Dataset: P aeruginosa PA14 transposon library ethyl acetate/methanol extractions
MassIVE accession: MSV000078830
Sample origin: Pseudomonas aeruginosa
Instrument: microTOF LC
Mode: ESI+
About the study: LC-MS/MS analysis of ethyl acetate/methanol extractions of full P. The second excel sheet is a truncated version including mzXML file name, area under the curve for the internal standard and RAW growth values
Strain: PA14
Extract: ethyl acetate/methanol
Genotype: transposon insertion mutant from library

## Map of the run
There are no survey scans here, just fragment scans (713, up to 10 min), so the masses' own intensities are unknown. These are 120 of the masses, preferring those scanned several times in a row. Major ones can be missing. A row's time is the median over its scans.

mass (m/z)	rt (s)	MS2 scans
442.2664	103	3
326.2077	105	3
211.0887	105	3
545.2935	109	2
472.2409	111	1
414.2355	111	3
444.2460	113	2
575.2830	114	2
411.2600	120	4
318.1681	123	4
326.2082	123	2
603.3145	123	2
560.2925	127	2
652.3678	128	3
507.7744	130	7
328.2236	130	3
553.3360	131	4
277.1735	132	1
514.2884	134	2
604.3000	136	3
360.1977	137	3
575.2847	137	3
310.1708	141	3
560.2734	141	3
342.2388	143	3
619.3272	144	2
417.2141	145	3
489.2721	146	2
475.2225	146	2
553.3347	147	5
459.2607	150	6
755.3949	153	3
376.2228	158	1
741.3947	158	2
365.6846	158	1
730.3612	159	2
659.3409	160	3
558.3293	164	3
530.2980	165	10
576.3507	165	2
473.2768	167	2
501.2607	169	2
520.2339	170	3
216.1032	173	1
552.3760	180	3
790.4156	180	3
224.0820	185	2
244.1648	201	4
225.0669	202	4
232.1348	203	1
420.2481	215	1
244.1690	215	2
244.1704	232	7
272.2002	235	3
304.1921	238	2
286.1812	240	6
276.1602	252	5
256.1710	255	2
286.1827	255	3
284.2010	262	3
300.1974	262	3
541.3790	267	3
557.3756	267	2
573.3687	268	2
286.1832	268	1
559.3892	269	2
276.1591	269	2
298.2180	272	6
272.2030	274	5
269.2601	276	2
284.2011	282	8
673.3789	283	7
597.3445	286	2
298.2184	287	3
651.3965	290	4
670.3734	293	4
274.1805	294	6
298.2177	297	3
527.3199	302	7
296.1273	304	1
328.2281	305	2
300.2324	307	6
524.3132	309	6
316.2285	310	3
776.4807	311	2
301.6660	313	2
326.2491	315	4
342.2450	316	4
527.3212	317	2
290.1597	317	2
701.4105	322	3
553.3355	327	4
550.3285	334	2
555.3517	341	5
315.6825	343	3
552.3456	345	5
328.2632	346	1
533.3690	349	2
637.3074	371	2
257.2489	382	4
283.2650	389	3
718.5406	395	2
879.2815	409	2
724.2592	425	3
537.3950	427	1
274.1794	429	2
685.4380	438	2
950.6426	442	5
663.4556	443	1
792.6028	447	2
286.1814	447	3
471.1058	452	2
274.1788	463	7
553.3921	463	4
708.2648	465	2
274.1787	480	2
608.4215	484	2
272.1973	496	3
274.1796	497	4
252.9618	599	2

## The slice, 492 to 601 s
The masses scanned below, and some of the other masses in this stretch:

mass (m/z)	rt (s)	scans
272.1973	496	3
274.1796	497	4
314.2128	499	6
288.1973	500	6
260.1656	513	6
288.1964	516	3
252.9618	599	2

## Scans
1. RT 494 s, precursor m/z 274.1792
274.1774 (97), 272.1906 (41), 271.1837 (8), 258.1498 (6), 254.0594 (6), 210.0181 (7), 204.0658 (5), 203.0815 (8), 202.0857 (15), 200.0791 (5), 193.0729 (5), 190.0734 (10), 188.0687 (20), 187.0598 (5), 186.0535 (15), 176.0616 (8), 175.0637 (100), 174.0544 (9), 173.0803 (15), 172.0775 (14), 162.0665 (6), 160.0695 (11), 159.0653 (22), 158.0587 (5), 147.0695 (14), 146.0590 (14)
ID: Ion formula probably C17H24NO2+. This scan alone may not settle the call. Confidence 0.74.
Assigned peaks: 146.0590 C9H8NO+ (C8H16O lost) | 158.0587 C10H8NO+ (C7H16O lost) | 172.0775 C11H10NO+ (C6H14O lost) | 174.0544 C10H8NO2+ (C7H16 lost) | 188.0687 C11H10NO2+ (C6H14 lost) | 202.0857 C12H12NO2+ (C5H12 lost) | 258.1498 C16H20NO2+ (CH4 lost) | 274.1774 C17H24NO2+ precursor

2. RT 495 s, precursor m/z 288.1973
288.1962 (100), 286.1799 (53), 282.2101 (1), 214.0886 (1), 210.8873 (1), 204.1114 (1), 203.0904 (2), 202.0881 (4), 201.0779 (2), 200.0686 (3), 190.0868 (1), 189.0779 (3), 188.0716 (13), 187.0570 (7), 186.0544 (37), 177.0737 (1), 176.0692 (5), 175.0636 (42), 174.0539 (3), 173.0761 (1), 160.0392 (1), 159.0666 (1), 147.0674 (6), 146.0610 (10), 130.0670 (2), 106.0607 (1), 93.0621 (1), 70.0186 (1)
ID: Probably not a sample metabolite as such: calcium adduct ion, CaC17H30N+. Confidence 0.56.

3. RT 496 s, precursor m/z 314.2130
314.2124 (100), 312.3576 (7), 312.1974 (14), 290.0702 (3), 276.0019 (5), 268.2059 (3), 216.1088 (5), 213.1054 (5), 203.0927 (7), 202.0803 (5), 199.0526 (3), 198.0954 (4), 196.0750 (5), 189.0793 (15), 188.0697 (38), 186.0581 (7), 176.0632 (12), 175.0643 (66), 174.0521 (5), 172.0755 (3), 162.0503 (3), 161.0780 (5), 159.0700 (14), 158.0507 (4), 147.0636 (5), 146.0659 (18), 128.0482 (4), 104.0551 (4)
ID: Probably not a sample metabolite as such: calcium adduct ion, CaC17H33NNa+. Confidence 0.69.

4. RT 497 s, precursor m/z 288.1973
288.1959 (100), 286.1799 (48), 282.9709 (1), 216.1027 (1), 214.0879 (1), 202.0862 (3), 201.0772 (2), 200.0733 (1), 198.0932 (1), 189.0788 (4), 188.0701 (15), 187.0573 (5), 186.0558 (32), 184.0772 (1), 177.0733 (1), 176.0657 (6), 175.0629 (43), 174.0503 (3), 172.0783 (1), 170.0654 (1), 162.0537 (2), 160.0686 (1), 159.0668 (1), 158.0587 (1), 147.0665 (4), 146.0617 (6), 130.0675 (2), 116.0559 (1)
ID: Probably not a sample metabolite as such: calcium adduct ion, CaC17H30N+. Confidence 0.56.

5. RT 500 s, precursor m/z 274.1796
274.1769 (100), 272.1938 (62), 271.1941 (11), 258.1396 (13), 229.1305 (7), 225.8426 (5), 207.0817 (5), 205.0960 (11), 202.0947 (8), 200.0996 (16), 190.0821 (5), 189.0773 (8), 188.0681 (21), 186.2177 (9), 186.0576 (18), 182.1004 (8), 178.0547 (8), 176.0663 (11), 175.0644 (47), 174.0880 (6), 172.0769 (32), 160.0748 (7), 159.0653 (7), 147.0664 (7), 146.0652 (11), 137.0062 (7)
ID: Ion formula probably C17H24NO2+. This scan alone may not settle the call.

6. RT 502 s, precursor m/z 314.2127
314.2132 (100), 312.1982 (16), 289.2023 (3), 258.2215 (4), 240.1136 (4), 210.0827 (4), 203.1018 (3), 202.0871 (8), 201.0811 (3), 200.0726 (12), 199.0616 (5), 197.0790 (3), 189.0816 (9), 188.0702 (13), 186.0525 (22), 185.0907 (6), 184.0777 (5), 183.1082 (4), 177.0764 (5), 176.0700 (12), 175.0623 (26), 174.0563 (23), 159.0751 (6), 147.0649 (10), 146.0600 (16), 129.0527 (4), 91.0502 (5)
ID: Likely metal adduct ion. Confidence 0.77.

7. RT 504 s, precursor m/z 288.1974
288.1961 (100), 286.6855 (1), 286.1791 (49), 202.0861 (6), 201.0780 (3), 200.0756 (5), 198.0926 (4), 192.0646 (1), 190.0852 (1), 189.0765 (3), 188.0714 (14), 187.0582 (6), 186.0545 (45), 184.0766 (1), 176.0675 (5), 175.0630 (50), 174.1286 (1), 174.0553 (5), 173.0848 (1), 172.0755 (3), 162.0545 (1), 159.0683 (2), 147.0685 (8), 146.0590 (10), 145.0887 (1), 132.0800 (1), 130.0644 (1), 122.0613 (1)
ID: Probably not a sample metabolite as such: calcium adduct ion, CaC17H30N+. Confidence 0.56.

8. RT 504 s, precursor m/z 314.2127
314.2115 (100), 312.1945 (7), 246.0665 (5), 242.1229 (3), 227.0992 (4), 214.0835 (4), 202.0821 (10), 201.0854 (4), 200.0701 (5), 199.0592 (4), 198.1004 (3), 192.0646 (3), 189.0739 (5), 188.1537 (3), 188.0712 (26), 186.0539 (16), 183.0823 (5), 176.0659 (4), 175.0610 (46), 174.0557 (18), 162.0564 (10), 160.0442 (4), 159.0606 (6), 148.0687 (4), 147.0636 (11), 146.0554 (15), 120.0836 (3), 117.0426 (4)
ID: Likely metal adduct ion. Confidence 0.77.

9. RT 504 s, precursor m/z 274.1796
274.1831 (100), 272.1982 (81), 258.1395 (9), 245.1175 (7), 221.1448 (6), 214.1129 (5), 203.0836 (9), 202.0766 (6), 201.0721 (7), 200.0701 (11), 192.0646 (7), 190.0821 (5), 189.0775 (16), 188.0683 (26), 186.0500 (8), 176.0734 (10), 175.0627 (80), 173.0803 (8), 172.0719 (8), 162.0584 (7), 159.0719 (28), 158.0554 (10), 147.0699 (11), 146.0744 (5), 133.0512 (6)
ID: Ion formula probably C17H24NO2+. This scan alone may not settle the call.

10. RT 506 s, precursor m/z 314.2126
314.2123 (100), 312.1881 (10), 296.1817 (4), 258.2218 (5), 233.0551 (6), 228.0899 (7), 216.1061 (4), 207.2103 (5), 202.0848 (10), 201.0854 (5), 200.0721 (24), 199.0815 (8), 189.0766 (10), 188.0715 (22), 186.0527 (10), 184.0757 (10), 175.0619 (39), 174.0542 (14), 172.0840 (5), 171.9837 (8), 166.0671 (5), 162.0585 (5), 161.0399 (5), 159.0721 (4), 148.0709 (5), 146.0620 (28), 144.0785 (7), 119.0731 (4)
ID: C20H28NO2+; most likely C20H27NO2 as [M+H]+. No structure assigned. Confidence 0.81. Likely class: Quinolines and derivatives.
Structure candidates for C20H27NO2 [M+H]+, most likely first: 1-hydroxy-2-[(Z)-undec-4-enyl]quinolin-4-one, CCCCCCC=CCCCc1cc(=O)c2ccccc2n1O, p=15% | something else, p=85%
Assigned peaks: 174.0542 C10H8NO2+ (C10H20 lost) | 184.0757 C12H10NO+ (C8H18O lost) | 186.0527 C11H8NO2+ (C9H20 lost) | 188.0715 C11H10NO2+ (C9H18 lost) | 200.0721 C12H10NO2+ (C8H18 lost) | 202.0848 C12H12NO2+ (C8H16 lost) | 258.2218 C18H28N+ (C2O2 lost) | 314.2123 C20H28NO2+ precursor

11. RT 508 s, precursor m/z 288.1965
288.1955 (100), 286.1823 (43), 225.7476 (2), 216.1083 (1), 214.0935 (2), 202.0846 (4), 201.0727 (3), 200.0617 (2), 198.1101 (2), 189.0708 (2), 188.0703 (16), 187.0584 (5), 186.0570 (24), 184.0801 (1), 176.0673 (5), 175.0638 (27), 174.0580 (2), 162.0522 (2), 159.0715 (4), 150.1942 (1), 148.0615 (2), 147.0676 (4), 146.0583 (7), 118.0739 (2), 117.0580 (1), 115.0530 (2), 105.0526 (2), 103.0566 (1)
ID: Composition C18H26NO2+; not identified further.

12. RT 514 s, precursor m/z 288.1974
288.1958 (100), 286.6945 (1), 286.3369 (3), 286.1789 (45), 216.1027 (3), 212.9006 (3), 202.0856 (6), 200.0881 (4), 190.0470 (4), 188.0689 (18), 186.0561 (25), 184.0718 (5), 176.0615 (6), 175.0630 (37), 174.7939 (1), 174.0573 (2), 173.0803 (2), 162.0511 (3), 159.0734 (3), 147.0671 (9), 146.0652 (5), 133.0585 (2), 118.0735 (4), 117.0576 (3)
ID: Probably not a sample metabolite as such: calcium adduct ion, CaC17H30N+. Confidence 0.56.

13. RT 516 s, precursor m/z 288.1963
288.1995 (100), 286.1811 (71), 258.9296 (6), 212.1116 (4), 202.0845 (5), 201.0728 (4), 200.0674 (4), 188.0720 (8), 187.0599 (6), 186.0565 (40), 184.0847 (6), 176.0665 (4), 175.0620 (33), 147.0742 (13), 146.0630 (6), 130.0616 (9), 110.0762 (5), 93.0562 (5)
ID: Ion formula probably C18H26NO2+. This scan alone may not settle the call.

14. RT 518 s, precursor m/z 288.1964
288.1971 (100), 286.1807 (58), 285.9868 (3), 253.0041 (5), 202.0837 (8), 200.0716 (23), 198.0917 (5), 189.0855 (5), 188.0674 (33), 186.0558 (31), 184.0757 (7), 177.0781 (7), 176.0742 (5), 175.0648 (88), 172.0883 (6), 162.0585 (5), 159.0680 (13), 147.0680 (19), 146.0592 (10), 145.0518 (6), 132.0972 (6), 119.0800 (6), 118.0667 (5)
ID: Composition C18H26NO2+; not identified further.

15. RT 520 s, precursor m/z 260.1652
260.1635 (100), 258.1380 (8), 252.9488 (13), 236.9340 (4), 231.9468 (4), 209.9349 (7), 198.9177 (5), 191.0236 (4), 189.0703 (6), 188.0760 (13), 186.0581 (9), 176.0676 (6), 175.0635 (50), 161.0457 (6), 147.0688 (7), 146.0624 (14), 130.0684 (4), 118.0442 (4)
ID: [M+H]+ of C16H21NO2; best candidate, uncertain: 2-heptyl-3-hydroxy-4(1H)-Quinolone, CCCCCCCc1nc2ccccc2c(O)c1O.

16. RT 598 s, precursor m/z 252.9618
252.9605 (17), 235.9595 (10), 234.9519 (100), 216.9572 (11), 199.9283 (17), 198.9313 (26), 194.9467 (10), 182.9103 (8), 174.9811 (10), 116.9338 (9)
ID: Likely inorganic or metal-containing ion. This scan alone may not settle the call. Confidence 0.59.

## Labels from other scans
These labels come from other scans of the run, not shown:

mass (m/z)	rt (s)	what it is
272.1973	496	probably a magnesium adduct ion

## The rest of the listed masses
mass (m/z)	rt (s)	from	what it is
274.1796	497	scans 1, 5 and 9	tentatively C17H24NO2+
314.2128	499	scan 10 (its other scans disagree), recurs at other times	probably C20H27NO2 [M+H]+ (perhaps background, or a peak's tail)
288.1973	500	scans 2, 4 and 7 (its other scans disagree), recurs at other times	probably a calcium adduct ion (perhaps background, or a peak's tail)
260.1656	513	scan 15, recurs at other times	tentatively 2-heptyl-3-hydroxy-4(1H)-Quinolone, C16H21NO2 [M+H]+ (perhaps background, or a peak's tail)
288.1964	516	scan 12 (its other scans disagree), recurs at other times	probably a calcium adduct ion (perhaps background, or a peak's tail)
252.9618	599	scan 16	probably an inorganic or metal-containing ion